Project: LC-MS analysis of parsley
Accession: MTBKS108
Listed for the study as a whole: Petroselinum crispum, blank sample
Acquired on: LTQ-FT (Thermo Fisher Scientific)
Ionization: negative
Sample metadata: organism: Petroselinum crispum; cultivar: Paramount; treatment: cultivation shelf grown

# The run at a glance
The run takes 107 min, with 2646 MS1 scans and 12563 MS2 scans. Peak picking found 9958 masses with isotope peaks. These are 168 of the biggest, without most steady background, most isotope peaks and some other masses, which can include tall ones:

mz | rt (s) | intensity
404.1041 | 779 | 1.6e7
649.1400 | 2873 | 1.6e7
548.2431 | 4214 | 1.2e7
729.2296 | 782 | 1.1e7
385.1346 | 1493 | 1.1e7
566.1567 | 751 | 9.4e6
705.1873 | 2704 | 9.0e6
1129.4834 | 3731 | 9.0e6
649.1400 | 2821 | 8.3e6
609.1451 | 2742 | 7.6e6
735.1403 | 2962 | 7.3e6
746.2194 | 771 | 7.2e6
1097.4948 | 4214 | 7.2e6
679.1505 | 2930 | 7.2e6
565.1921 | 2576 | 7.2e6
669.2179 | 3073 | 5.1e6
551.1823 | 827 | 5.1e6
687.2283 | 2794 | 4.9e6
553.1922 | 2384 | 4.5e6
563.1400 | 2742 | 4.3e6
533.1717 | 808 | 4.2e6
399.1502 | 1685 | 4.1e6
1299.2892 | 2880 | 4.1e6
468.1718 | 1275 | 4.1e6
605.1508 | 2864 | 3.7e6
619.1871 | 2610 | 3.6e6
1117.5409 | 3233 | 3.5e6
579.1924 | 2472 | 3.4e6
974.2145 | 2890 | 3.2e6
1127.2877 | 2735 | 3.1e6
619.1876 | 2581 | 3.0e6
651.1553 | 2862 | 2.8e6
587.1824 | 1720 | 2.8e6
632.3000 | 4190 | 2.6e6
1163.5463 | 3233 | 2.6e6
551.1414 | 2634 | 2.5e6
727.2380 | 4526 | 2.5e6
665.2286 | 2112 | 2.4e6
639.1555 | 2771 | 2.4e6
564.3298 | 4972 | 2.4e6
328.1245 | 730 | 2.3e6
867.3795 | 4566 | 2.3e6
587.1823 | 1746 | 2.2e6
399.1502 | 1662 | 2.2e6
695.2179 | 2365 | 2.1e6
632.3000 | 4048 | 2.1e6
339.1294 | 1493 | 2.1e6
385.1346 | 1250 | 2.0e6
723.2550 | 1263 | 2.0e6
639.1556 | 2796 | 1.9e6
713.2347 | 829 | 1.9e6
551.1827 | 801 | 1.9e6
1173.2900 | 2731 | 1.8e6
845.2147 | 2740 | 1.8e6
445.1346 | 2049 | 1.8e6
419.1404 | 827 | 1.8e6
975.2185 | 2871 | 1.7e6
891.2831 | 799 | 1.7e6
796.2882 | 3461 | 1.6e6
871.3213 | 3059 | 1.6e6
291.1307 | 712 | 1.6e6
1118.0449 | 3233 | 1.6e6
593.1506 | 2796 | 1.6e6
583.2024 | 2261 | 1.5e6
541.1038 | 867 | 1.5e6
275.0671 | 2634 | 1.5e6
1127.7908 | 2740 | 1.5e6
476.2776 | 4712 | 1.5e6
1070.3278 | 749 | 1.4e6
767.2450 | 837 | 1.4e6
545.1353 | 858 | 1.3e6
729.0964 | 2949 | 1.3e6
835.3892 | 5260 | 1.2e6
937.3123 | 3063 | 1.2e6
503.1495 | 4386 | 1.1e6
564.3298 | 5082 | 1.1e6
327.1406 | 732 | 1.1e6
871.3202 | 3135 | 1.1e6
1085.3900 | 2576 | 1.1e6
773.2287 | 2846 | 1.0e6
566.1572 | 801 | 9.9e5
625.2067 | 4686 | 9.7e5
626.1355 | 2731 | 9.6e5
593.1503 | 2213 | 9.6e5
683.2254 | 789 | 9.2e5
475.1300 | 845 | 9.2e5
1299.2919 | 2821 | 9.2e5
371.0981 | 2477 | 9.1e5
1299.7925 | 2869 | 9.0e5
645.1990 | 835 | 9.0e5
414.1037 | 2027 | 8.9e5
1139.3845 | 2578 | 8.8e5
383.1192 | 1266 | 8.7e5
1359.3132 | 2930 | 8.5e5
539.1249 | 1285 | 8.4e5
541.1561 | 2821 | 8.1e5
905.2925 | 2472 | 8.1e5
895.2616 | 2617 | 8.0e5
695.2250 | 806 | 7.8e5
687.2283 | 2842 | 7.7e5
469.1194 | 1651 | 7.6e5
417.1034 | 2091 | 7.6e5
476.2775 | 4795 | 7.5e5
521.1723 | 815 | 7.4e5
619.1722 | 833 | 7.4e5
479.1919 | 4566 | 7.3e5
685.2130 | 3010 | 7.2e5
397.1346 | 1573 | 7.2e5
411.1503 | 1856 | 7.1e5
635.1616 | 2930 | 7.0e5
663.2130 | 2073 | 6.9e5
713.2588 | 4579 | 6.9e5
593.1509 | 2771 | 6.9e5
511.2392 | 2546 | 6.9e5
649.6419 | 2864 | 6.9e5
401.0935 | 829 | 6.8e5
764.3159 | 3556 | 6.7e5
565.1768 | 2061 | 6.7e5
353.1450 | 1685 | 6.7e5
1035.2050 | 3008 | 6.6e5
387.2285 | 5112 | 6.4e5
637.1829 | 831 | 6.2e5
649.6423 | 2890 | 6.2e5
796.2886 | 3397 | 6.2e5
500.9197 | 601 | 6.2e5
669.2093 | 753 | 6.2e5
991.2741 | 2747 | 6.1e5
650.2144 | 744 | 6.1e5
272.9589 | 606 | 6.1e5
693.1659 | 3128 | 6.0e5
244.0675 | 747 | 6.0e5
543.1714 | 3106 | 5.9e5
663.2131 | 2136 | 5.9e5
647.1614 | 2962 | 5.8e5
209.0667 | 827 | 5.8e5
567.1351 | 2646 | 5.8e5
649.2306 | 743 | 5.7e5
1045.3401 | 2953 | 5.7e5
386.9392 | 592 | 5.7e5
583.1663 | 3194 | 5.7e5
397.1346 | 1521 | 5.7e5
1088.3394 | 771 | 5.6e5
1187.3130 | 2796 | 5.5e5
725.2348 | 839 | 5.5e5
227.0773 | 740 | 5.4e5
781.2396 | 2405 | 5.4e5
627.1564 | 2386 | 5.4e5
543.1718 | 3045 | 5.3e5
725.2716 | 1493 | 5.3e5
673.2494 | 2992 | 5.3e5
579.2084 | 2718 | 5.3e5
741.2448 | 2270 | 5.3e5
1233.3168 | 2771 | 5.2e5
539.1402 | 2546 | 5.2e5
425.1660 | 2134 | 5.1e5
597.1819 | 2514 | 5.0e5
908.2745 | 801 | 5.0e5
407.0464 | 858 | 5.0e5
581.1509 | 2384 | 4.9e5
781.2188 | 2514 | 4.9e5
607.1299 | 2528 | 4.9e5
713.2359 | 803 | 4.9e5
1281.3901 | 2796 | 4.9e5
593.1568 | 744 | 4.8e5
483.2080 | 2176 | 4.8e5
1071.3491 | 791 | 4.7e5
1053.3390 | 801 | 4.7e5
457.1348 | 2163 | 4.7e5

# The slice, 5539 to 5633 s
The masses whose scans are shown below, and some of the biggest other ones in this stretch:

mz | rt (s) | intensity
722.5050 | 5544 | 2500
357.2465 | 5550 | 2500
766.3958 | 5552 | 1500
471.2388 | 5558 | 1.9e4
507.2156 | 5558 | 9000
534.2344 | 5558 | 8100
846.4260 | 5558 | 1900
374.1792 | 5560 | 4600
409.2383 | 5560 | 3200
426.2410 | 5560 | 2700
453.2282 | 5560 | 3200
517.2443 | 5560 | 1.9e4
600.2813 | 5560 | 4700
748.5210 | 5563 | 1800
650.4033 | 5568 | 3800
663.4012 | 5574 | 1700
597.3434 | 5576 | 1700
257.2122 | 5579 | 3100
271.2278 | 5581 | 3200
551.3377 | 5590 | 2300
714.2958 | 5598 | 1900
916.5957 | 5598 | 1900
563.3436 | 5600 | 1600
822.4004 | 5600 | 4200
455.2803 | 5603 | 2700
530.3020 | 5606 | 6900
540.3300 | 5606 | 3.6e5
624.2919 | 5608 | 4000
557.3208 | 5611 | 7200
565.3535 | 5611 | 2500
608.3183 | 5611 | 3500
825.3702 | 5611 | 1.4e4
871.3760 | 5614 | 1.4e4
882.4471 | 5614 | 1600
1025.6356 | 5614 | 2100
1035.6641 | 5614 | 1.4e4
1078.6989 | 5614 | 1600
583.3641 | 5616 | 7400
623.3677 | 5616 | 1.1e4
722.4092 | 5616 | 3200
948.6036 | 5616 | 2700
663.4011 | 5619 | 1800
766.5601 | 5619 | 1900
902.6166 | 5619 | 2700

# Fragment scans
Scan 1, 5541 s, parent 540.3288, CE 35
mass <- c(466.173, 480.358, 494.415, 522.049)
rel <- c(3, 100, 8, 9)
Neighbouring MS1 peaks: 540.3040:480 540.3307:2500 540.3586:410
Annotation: Best ion formula, uncertain: C25H51NO9P-. A better scan would help confirm this.

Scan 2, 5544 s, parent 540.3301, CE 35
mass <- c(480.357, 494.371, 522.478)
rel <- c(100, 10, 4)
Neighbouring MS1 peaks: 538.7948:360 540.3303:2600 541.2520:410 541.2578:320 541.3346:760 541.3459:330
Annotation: Best ion formula, uncertain: C25H51NO9P-.

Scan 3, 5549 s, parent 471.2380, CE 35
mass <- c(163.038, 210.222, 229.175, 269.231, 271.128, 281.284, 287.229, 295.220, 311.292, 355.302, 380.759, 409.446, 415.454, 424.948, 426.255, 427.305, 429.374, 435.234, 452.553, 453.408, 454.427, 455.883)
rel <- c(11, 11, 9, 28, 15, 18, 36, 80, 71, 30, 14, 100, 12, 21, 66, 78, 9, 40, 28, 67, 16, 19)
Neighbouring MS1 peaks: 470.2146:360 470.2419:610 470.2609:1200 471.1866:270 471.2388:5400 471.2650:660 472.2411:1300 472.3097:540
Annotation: Best ion formula, uncertain: C27H35O7-. A better scan would help confirm this. Some main peaks are unassigned, so the spectrum may be mixed.

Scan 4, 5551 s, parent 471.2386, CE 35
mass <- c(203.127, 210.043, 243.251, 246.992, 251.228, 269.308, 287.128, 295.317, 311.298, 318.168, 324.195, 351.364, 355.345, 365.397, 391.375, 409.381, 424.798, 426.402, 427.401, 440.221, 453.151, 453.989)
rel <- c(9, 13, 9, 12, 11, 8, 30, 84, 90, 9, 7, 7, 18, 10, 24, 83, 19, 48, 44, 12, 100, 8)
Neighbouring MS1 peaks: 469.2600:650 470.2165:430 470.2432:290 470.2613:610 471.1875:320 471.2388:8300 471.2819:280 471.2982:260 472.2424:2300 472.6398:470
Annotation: Best ion formula, uncertain: C27H35O7-. Some main peaks are unassigned, so the spectrum may be mixed.

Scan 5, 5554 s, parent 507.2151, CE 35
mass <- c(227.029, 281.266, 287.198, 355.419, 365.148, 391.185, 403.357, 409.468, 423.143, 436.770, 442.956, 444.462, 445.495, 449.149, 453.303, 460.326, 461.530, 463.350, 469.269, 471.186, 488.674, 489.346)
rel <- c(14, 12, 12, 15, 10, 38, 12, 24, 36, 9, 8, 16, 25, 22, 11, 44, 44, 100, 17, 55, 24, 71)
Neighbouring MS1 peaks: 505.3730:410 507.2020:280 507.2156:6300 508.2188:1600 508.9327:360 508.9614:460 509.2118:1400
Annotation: Appears at about the same time as scan 3, and the two masses fit one molecule, C27H36O7, as [M-H]- there and [M+Cl]- here. That would make the ion C27H36ClO7-.

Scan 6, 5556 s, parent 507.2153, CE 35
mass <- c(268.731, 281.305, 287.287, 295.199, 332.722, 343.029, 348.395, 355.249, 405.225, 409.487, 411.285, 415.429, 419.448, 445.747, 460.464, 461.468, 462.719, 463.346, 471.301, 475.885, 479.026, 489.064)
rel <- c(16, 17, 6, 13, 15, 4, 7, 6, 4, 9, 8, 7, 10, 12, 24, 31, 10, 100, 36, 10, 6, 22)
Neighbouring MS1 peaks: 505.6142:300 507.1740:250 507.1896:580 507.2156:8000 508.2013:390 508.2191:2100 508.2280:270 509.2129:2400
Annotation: Appears at about the same time as scan 3, and together they fit one molecule, C27H36O7, as [M-H]- there and [M+Cl]- here. That would make the ion C27H36ClO7-.

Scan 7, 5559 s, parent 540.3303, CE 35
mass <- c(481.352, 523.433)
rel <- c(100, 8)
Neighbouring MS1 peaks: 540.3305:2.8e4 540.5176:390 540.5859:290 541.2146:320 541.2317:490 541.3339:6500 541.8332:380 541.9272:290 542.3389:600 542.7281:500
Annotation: Best ion formula, uncertain: C25H51NO9P-. Some main peaks are unassigned, so the spectrum may be mixed.

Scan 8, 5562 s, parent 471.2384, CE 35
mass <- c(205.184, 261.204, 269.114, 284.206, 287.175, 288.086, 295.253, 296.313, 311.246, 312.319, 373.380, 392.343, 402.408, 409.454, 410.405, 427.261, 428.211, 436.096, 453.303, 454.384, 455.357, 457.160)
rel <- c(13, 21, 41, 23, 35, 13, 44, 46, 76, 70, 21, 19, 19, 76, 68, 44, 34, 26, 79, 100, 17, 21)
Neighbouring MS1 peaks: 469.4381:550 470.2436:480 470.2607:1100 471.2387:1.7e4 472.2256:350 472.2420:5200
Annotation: Best ion formula, uncertain: C27H35O7-. Some main peaks are unassigned, so the spectrum may be mixed.

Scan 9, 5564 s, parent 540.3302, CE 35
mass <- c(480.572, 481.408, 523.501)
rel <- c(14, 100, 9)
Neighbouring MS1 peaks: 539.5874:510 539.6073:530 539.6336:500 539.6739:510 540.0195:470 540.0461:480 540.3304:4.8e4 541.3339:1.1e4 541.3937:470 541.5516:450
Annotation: The ion is C25H51NO9P-. A better scan would help confirm this. Some main peaks are unassigned, so the spectrum may be mixed.

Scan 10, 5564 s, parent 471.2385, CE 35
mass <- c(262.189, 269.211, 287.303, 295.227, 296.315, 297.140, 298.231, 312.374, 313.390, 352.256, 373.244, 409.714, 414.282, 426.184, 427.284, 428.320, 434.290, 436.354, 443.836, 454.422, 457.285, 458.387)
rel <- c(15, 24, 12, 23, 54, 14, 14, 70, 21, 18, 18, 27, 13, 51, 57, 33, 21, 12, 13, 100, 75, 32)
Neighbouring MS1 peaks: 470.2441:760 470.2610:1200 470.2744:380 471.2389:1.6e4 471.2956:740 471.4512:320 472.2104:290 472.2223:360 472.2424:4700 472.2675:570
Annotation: Best ion formula, uncertain: C27H35O7-. Some main peaks are unassigned, so the spectrum may be mixed.

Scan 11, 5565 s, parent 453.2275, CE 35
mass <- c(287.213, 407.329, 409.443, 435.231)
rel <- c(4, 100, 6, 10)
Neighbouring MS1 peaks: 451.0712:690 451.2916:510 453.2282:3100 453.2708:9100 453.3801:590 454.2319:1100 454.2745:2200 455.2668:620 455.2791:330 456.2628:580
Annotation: Best ion formula, uncertain: C27H33O6-. Another ion of the same compound would help confirm this. Some main peaks are unassigned, so the spectrum may be mixed. The spectrum may be mixed.

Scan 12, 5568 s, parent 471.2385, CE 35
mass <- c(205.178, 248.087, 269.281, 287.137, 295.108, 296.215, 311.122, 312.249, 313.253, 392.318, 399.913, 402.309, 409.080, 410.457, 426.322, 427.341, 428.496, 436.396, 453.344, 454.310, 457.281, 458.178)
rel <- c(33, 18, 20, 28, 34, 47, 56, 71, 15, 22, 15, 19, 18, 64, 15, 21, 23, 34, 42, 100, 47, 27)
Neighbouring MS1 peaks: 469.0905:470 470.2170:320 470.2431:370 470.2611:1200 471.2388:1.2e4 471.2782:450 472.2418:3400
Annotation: Best ion formula, uncertain: C27H35O7-. Some main peaks are unassigned, so the spectrum may be mixed.

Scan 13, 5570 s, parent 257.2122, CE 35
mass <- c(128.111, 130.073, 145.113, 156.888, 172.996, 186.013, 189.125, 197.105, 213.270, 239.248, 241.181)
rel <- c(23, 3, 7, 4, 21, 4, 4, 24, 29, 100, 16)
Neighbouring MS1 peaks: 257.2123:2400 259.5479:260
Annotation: Best ion formula, uncertain: C15H29O3-. Some main peaks are unassigned, so the spectrum may be mixed.

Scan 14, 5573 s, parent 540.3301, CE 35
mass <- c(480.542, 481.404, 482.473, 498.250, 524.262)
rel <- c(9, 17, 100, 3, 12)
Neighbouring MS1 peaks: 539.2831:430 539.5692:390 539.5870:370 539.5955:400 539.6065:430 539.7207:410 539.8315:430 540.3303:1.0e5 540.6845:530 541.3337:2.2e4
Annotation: Best ion formula, uncertain: C25H51NO9P-. A better scan would help confirm this. Some main peaks are unassigned, so the spectrum may be mixed.

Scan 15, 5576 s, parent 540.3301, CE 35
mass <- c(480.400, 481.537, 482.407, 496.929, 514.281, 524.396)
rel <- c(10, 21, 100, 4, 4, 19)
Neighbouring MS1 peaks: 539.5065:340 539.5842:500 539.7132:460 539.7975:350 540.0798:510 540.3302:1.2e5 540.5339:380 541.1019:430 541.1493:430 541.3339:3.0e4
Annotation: Best ion formula, uncertain: C25H51NO9P-. Some main peaks are unassigned, so the spectrum may be mixed.

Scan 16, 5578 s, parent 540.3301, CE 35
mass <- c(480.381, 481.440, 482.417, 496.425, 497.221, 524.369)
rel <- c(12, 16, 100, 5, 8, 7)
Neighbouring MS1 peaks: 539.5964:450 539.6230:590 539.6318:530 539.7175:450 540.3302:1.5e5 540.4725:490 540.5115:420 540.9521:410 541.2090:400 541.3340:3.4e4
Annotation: Best ion formula, uncertain: C25H51NO9P-. A better scan would help confirm this. Some main peaks are unassigned, so the spectrum may be mixed.

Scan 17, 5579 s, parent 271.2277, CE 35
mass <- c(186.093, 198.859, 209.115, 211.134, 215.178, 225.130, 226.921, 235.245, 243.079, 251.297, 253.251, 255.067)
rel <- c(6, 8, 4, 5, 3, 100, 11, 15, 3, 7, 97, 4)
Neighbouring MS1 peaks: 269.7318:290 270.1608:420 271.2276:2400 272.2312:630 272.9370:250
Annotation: Best ion formula, uncertain: C16H31O3-. Some main peaks are unassigned, so the spectrum may be mixed.

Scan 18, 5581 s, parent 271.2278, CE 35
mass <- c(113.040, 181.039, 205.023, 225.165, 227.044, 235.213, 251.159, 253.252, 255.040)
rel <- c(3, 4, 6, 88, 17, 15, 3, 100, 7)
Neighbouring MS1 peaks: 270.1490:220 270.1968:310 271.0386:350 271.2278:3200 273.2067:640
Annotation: Best ion formula, uncertain: C16H31O3-. A better scan would help confirm this. Some main peaks are unassigned, so the spectrum may be mixed.

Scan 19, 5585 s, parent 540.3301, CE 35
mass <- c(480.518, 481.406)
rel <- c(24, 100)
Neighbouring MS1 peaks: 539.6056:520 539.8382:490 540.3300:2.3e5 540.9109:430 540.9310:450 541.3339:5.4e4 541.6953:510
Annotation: Best ion formula, uncertain: C25H51NO9P-. Some main peaks are unassigned, so the spectrum may be mixed.

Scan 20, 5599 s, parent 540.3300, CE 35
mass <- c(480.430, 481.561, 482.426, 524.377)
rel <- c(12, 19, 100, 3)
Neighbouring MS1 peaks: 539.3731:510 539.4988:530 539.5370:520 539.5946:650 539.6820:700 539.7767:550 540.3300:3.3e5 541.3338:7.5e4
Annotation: Best ion formula, uncertain: C25H51NO9P-. A better scan would help confirm this. Some main peaks are unassigned, so the spectrum may be mixed.

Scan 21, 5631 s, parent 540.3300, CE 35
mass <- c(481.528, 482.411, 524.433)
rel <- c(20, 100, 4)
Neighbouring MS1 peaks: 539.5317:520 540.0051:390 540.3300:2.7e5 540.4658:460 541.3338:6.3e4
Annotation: Best ion formula, uncertain: C25H51NO9P-. Some main peaks are unassigned, so the spectrum may be mixed.

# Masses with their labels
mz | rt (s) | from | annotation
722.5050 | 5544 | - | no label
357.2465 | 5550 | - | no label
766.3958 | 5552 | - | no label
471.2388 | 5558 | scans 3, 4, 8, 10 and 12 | tentatively C27H35O7- (the spectrum may be mixed), which with 517.2443, 507.2156 and 534.2344 fits [M-H]- of C27H36O7
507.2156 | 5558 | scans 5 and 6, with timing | probably [M+Cl]- of the molecule that gives 471.2388 (tentatively C27H36O7)
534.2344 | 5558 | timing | probably [M+NO3]- of the molecule that gives 471.2388 (tentatively C27H36O7)
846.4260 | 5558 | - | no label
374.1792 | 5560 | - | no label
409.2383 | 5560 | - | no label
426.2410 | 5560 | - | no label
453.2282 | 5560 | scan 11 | tentatively C27H33O6- (the spectrum may be mixed)
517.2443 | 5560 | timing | probably [M+HCOO]- of the molecule that gives 471.2388 (tentatively C27H36O7)
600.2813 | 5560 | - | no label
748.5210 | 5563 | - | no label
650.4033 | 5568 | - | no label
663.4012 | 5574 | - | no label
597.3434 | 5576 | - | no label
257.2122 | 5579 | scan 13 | tentatively C15H29O3- (the spectrum may be mixed)
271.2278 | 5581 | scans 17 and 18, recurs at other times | tentatively C16H31O3- (the spectrum may be mixed) (perhaps background, or a peak's tail)
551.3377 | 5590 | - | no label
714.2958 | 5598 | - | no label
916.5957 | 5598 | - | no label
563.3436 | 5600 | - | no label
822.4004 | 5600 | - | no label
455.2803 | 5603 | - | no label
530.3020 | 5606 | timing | probably [M+Cl]- of the molecule that gives 540.3300 (tentatively C24H50NO7P)
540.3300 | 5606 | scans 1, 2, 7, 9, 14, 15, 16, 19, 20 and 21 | tentatively C25H51NO9P-, which with 530.3020, 557.3208 and 608.3183 fits [M+HCOO]- of C24H50NO7P
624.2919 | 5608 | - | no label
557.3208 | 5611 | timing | probably [M+NO3]- of the molecule that gives 540.3300 (tentatively C24H50NO7P)
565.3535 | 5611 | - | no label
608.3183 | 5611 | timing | probably [M+HCOO+HCOONa]- of the molecule that gives 540.3300 (tentatively C24H50NO7P)
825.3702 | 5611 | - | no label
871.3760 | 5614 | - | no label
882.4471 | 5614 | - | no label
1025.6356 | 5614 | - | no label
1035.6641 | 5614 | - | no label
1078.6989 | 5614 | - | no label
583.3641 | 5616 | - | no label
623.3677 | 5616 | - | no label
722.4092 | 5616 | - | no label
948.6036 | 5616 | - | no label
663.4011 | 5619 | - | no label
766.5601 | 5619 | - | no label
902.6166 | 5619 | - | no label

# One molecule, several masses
- At 5558 s, 4 masses probably come from one molecule, C27H36O7: 471.2388 [M-H]-, 517.2443 [M+HCOO]-, 507.2156 [M+Cl]- and 534.2344 [M+NO3]-.
- At 5606 s, 4 masses probably come from one molecule, C24H50NO7P: 540.3300 [M+HCOO]-, 530.3020 [M+Cl]-, 557.3208 [M+NO3]- and 608.3183 [M+HCOO+HCOONa]-.